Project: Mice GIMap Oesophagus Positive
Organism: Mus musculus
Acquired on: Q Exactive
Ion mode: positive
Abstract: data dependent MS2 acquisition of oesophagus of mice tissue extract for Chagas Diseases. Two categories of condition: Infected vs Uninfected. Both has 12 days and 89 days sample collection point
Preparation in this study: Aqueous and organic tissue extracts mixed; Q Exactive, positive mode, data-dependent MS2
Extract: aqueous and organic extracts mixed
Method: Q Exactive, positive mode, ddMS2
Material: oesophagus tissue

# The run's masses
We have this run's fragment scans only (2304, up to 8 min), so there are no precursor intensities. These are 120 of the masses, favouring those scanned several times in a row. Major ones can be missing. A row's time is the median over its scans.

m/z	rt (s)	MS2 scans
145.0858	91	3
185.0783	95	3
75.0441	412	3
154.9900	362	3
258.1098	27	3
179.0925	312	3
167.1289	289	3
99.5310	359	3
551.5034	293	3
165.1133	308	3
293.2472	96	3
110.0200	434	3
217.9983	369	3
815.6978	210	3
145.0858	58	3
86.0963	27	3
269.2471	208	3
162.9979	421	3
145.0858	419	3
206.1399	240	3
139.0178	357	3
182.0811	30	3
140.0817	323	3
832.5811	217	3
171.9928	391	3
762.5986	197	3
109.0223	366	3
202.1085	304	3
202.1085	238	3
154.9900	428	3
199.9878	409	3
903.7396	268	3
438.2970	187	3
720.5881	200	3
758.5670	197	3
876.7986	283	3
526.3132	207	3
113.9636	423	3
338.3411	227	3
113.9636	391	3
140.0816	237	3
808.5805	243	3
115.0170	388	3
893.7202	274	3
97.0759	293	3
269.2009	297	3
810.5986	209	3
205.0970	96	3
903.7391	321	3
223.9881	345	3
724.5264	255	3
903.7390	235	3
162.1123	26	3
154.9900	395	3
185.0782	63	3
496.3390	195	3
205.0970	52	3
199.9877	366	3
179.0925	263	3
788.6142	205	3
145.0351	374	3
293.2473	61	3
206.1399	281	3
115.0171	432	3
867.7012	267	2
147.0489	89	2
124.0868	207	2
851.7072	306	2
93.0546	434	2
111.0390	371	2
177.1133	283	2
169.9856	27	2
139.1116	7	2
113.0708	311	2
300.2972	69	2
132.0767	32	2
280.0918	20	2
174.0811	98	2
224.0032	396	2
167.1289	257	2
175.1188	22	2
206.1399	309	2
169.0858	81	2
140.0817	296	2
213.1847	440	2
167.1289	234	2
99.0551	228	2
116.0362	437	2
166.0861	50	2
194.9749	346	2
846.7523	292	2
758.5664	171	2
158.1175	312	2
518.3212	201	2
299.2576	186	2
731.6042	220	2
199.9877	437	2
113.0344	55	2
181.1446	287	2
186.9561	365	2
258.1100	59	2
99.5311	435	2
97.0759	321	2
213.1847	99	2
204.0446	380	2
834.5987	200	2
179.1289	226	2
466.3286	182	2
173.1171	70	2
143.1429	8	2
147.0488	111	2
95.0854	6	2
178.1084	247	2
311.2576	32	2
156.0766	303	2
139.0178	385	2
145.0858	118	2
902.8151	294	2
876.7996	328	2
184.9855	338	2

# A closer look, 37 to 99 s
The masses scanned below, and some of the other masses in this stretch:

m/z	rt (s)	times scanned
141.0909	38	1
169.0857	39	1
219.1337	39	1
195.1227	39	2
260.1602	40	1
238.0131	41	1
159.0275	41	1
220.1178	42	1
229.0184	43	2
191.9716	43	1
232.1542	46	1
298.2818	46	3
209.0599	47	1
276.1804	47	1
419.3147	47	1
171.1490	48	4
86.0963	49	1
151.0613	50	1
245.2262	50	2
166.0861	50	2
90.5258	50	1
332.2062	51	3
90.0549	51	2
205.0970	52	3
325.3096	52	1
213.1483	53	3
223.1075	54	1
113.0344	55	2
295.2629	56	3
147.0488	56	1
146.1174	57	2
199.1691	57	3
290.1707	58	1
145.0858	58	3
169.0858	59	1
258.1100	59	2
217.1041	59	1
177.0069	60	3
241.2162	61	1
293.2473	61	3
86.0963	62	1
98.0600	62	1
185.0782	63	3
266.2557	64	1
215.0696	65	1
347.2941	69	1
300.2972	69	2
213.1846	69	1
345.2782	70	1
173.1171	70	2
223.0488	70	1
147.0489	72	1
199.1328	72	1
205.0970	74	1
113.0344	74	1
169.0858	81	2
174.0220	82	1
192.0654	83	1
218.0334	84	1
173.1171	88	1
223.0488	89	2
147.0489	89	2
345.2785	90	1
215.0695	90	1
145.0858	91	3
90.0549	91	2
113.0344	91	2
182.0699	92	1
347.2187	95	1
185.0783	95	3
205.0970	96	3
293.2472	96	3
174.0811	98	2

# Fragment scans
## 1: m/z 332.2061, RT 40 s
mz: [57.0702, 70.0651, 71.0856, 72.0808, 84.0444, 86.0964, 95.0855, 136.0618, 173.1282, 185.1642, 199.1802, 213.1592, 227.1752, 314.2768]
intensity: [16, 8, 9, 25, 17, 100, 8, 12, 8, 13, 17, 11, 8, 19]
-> Ion formula probably C16H30NO6+. Confidence 0.71.
Peak assignments:
- 95.0855 = C7H11+
- 86.0964 = C5H12N+
- 84.0444 = C4H6NO+
- 72.0808 = C4H10N+
- 71.0856 = C5H11+
- 70.0651 = C4H8N+
- 57.0702 = C4H9+

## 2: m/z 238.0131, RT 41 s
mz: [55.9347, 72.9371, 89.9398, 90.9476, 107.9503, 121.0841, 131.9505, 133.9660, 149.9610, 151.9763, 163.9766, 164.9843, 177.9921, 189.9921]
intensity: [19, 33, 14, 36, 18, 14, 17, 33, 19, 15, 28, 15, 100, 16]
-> Reads as inorganic or metal-containing ion. Confidence 0.80.

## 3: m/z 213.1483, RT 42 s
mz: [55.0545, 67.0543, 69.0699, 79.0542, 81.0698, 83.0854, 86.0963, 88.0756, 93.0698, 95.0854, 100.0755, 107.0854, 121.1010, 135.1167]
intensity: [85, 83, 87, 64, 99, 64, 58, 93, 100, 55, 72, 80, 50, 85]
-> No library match. Formula: undetermined. Low-mass fragments fit 135.1167 C10H15+, 121.1010 C9H13+, 107.0854 C8H11+, 95.0854 C7H11+, 93.0698 C7H9+, 83.0854 C6H11+, 81.0698 C6H9+, 79.0542 C6H7+, 69.0699 C5H9+, 67.0543 C5H7+, 55.0545 C4H7+.

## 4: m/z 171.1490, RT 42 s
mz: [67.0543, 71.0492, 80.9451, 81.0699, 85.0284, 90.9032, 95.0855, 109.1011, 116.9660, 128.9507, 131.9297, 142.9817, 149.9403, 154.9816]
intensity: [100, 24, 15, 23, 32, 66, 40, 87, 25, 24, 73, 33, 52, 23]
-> Composition C9H19N2O+; not identified further. This scan alone may not settle the call. Much of the strong signal is not assigned to this ion.

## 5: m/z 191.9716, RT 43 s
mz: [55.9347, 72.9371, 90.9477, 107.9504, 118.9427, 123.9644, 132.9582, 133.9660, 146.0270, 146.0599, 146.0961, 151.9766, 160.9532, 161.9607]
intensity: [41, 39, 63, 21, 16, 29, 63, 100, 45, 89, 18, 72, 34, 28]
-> Reads as inorganic or metal-containing ion. Confidence 0.80.

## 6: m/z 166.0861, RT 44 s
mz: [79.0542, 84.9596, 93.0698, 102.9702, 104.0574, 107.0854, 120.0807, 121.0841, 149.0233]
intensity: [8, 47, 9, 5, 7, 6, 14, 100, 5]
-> Ion formula probably C9H12NO2+. Much of the strong signal is not assigned to this ion.

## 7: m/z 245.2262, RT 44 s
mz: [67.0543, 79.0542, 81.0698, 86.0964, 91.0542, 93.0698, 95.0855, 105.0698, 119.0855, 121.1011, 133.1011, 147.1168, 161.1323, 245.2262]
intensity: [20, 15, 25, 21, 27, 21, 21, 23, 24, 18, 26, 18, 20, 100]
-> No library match. Formula: undetermined. Low-mass fragments fit 161.1323 C12H17+, 147.1168 C11H15+, 133.1011 C10H13+, 121.1011 C9H13+, 119.0855 C9H11+, 105.0698 C8H9+, 95.0855 C7H11+, 93.0698 C7H9+, 91.0542 C7H7+, 81.0698 C6H9+, 79.0542 C6H7+, 67.0543 C5H7+. Often a marker: 91.0542 (benzyl or tropylium); isomers are possible.

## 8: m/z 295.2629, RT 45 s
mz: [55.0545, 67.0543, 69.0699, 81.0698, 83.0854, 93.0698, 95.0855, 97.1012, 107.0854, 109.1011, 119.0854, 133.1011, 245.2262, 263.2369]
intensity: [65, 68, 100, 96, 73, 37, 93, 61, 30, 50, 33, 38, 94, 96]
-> Tentatively the lipid FA 18:1;O methyl ester (C19H36O3, [M+H-H2O]+). Confidence 0.66.
Peak assignments:
- 263.2369 = C18H31O+ (loss of CH4O)
- 245.2262 = C18H29+
- 133.1011 = C10H13+
- 119.0854 = C9H11+
- 109.1011 = C8H13+
- 107.0854 = C8H11+
- 97.1012 = C7H13+
- 95.0855 = C7H11+
- 93.0698 = C7H9+
- 83.0854 = C6H11+
- 81.0698 = C6H9+
- 69.0699 = C5H9+
- 67.0543 = C5H7+
- 55.0545 = C4H7+

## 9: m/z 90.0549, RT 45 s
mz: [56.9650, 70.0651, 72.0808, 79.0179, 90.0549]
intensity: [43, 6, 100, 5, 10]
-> Composition C3H8NO2+; not identified further. Much of the strong signal is not assigned to this ion.

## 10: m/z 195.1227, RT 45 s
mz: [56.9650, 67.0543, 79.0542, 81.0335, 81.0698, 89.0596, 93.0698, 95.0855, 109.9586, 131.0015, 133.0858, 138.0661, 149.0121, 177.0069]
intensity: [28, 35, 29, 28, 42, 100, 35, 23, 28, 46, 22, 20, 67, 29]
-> Ion formula probably C8H19O5+. Confidence 0.73.
Peak assignments:
- 133.0858 = C6H13O3+ (loss of C2H6O2)
- 95.0855 = C7H11+
- 93.0698 = C7H9+
- 89.0596 = C4H9O2+
- 81.0698 = C6H9+
- 81.0335 = C5H5O+
- 79.0542 = C6H7+
- 67.0543 = C5H7+

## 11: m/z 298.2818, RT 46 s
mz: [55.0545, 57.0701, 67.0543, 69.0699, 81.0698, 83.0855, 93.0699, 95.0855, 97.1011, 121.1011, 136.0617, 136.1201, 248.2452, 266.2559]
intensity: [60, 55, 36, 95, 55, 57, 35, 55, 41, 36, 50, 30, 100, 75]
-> Composition C19H37O2+; not identified further. Confidence 0.94. Likely class: Fatty Acyls. The selected precursor is its M+1 isotope peak.

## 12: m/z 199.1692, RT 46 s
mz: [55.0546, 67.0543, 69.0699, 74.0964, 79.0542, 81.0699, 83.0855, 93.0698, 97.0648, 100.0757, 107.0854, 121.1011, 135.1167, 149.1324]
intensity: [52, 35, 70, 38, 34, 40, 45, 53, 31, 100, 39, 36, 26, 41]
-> C12H23O2+; most likely C12H22O2 as [M+H]+. No structure assigned. Confidence 0.87.
Peak assignments:
- 149.1324 = C11H17+
- 135.1167 = C10H15+
- 121.1011 = C9H13+
- 107.0854 = C8H11+
- 97.0648 = C6H9O+
- 93.0698 = C7H9+
- 83.0855 = C6H11+
- 81.0699 = C6H9+
- 79.0542 = C6H7+
- 69.0699 = C5H9+
- 67.0543 = C5H7+
- 55.0546 = C4H7+

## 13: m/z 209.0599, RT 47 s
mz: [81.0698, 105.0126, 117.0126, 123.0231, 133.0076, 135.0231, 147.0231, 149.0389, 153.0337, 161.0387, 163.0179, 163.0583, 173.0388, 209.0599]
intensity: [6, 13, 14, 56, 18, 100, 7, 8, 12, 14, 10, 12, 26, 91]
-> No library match. Ranked ion formulas (unconfirmed): C14H9O2+, score 0.88. Mass differences fit 2 H2O to 173.0388, C2H6O to 163.0179.

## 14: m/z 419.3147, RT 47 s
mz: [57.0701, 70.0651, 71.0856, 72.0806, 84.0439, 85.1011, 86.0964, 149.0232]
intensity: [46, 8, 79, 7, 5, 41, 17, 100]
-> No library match. Formula: undetermined. Low-mass fragments fit 86.0964 C5H12N+, 85.1011 C6H13+, 84.0439 C4H6NO+, 72.0806 C4H10N+, 71.0856 C5H11+, 70.0651 C4H8N+, 57.0701 C4H9+. Often a marker: 86.0964 (leucine or isoleucine immonium); isomers are possible.

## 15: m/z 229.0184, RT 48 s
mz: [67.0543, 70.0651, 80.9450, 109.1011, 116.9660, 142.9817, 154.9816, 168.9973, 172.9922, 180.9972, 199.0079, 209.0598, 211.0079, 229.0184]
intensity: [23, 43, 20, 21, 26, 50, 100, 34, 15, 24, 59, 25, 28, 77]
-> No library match. Formula: undetermined. Mass differences fit H2O to 211.0079, CH2O to 199.0079, C2H4O2 to 168.9973. Low-mass fragments fit 67.0543 C5H7+.

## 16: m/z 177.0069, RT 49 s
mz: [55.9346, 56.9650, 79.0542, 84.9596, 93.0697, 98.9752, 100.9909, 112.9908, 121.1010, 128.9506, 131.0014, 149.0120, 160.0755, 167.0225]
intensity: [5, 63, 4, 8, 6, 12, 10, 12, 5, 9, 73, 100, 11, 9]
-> Probably not a sample metabolite as such: calcium adduct ion, CaC4H9O5+. Confidence 0.95.

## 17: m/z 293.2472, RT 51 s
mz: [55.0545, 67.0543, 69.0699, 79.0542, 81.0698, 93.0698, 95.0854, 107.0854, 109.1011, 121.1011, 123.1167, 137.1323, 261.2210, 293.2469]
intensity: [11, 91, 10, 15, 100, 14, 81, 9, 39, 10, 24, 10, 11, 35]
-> Tentatively the lipid FA 18:3 methyl ester (C19H32O2, [M+H]+). Confidence 0.59.
Peak assignments:
- 293.2469 = C19H33O2+ (precursor)
- 261.2210 = C18H29O+ (loss of CH4O)
- 137.1323 = C10H17+
- 123.1167 = C9H15+
- 121.1011 = C9H13+
- 109.1011 = C8H13+
- 107.0854 = C8H11+
- 95.0854 = C7H11+
- 93.0698 = C7H9+
- 81.0698 = C6H9+
- 79.0542 = C6H7+
- 69.0699 = C5H9+
- 67.0543 = C5H7+
- 55.0545 = C4H7+

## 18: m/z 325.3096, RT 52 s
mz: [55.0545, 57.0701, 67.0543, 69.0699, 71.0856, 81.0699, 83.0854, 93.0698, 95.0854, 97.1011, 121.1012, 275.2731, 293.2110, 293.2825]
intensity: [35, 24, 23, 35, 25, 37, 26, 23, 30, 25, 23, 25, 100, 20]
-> Composition C21H41O2+; not identified further. Confidence 0.95. Likely class: Fatty Acyls.
Peak assignments:
- 293.2825 = C20H37O+ (loss of CH4O)
- 275.2731 = C20H35+
- 121.1012 = C9H13+
- 97.1011 = C7H13+
- 95.0854 = C7H11+
- 93.0698 = C7H9+
- 83.0854 = C6H11+
- 81.0699 = C6H9+
- 71.0856 = C5H11+
- 69.0699 = C5H9+
- 67.0543 = C5H7+
- 57.0701 = C4H9+
- 55.0545 = C4H7+

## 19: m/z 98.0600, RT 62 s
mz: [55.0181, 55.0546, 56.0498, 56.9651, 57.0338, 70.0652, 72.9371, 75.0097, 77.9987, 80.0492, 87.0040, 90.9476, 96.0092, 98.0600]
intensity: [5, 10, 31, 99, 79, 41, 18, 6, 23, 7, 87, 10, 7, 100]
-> Composition C5H8NO+; not identified further. This scan alone may not settle the call.

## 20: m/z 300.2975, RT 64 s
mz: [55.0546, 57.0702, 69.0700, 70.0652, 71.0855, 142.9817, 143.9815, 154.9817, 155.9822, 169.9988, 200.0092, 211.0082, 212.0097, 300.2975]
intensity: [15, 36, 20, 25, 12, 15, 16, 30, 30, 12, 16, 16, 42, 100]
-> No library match. Formula: undetermined. Low-mass fragments fit 71.0855 C5H11+, 70.0652 C4H8N+, 69.0700 C5H9+, 57.0702 C4H9+, 55.0546 C4H7+. Often a marker: 70.0652 (proline immonium); isomers are possible.

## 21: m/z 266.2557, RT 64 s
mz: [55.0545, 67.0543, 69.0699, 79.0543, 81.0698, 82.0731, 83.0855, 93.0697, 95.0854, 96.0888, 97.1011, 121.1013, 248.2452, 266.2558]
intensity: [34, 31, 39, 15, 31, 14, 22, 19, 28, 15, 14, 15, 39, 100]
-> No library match. Formula: undetermined. Mass differences fit H2O to 248.2452. Low-mass fragments fit 55.0545 C4H7+.

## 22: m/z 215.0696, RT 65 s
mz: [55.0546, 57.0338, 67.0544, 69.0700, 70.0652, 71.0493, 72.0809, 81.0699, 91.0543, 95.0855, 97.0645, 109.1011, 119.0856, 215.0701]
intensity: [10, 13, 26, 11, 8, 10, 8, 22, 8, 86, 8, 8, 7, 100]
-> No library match. Ranked ion formulas (unconfirmed): C13H11O3+, score 0.73. Under C13H11O3+: fragments: 91.0543 C7H7+, 67.0544 C5H7+, 57.0338 C3H5O+.

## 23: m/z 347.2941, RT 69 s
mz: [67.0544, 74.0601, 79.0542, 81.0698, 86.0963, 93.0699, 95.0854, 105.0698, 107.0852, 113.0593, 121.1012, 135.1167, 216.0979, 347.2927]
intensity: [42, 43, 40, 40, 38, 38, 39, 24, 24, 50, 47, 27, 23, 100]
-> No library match. Formula: undetermined. Low-mass fragments fit 135.1167 C10H15+, 121.1012 C9H13+, 113.0593 C6H9O2+, 107.0852 C8H11+, 105.0698 C8H9+, 95.0854 C7H11+, 93.0699 C7H9+, 86.0963 C5H12N+, 81.0698 C6H9+, 79.0542 C6H7+, 74.0601 C3H8NO+, 67.0544 C5H7+. Often a marker: 86.0963 (leucine or isoleucine immonium); isomers are possible.

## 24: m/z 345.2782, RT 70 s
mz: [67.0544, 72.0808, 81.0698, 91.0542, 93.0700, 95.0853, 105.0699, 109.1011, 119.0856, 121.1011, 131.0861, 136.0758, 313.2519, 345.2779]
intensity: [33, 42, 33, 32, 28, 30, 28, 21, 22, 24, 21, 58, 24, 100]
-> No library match. Formula: undetermined. Mass differences fit CH4O to 313.2519. Low-mass fragments fit 136.0758 C8H10NO+, 131.0861 C10H11+, 121.1011 C9H13+, 119.0856 C9H11+, 109.1011 C8H13+, 105.0699 C8H9+, 95.0853 C7H11+, 93.0700 C7H9+, 91.0542 C7H7+, 81.0698 C6H9+, 72.0808 C4H10N+, 67.0544 C5H7+. Often a marker: 136.0758 (tyrosine immonium), 91.0542 (benzyl or tropylium); isomers are possible.

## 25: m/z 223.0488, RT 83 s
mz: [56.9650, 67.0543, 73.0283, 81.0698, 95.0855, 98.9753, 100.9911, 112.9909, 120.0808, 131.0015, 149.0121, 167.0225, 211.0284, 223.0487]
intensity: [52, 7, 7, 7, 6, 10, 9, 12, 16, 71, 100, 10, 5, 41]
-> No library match. Formula: undetermined. Low-mass fragments fit 73.0283 C3H5O2+, 67.0543 C5H7+.

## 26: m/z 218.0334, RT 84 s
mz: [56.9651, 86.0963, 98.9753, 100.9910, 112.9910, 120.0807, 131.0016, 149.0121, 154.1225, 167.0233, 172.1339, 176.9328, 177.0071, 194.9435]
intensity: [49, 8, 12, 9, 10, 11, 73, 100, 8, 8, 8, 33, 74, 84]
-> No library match. Formula: undetermined.

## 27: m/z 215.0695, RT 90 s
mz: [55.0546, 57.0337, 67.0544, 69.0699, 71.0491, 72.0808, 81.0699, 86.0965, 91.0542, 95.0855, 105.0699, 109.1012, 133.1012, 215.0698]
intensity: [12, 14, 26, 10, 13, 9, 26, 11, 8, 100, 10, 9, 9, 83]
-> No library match. Ranked ion formulas (unconfirmed): C9H12KN4+, score 0.12. Low-mass fragments fit 105.0699 C8H9+, 95.0855 C7H11+, 91.0542 C7H7+, 86.0965 C5H12N+, 81.0699 C6H9+, 72.0808 C4H10N+, 71.0491 C4H7O+, 69.0699 C5H9+, 67.0544 C5H7+, 57.0337 C3H5O+, 55.0546 C4H7+.

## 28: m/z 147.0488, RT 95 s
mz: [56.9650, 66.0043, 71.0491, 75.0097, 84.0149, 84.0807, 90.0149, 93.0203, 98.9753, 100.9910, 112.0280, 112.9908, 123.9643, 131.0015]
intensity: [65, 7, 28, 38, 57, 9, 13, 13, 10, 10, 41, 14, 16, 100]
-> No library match. Formula: undetermined. Low-mass fragments fit 71.0491 C4H7O+.

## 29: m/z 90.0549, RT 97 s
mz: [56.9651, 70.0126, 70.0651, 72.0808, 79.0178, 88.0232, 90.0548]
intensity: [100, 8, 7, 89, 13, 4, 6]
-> Composition C3H8NO2+; not identified further. Much of the strong signal is not assigned to this ion.

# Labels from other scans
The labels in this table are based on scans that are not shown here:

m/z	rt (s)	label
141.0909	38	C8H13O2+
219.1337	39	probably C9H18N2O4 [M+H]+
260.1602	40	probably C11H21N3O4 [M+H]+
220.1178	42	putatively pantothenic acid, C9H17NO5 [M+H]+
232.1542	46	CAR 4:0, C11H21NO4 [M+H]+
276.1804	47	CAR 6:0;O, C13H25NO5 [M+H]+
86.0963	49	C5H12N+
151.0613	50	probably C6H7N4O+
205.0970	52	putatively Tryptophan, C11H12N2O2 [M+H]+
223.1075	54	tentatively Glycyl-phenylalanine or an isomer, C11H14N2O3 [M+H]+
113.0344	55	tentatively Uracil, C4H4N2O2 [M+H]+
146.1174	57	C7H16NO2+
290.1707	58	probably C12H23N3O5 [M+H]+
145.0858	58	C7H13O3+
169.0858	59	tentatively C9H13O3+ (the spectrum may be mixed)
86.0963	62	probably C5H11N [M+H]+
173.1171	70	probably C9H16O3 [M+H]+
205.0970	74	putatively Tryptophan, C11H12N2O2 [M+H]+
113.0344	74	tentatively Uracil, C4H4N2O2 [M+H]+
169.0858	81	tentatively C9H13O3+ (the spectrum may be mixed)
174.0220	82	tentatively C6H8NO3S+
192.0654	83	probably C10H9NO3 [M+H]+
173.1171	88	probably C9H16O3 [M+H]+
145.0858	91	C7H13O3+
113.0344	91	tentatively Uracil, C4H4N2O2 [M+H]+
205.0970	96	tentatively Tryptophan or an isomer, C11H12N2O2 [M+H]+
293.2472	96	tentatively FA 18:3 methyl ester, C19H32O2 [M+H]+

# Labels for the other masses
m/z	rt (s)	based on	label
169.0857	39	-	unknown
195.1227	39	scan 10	tentatively C8H19O5+
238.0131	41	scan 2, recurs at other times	probably an inorganic or metal-containing ion (perhaps background, or a peak's tail)
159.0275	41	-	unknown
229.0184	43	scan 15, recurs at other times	unknown (perhaps background, or a peak's tail)
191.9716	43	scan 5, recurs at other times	probably an inorganic or metal-containing ion (perhaps background, or a peak's tail)
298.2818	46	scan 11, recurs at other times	perhaps an isotope peak of C19H37O2+ (perhaps background, or a peak's tail)
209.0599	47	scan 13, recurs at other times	unknown (perhaps background, or a peak's tail)
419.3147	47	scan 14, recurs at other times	unknown (perhaps background, or a peak's tail)
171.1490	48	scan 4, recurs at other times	probably C9H19N2O+ (the spectrum may be mixed) (perhaps background, or a peak's tail)
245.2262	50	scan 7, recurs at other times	unknown (perhaps background, or a peak's tail)
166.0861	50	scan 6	tentatively C9H12NO2+ (the spectrum may be mixed)
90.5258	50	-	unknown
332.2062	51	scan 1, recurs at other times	tentatively C16H30NO6+ (perhaps background, or a peak's tail)
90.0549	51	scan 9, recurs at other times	probably C3H8NO2+ (the spectrum may be mixed) (perhaps background, or a peak's tail)
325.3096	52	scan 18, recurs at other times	C21H41O2+ (perhaps background, or a peak's tail)
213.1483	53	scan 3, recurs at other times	unknown (perhaps background, or a peak's tail)
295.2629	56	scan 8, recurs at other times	tentatively FA 18:1;O methyl ester, C19H36O3 [M+H-H2O]+ (perhaps background, or a peak's tail)
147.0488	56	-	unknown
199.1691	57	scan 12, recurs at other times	probably C12H22O2 [M+H]+ (perhaps background, or a peak's tail)
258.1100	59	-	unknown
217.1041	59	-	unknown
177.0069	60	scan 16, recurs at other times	probably a calcium adduct ion (perhaps background, or a peak's tail)
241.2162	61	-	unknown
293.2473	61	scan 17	tentatively FA 18:3 methyl ester, C19H32O2 [M+H]+
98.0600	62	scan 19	probably C5H8NO+
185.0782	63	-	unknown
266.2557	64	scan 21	unknown
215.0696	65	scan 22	unknown
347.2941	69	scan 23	unknown
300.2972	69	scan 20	unknown
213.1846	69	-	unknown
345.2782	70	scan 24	unknown
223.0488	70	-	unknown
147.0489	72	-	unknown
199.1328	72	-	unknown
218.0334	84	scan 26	unknown
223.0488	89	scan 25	unknown
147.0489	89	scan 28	unknown
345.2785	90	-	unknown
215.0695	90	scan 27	unknown
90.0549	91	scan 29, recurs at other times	probably C3H8NO2+ (the spectrum may be mixed) (perhaps background, or a peak's tail)
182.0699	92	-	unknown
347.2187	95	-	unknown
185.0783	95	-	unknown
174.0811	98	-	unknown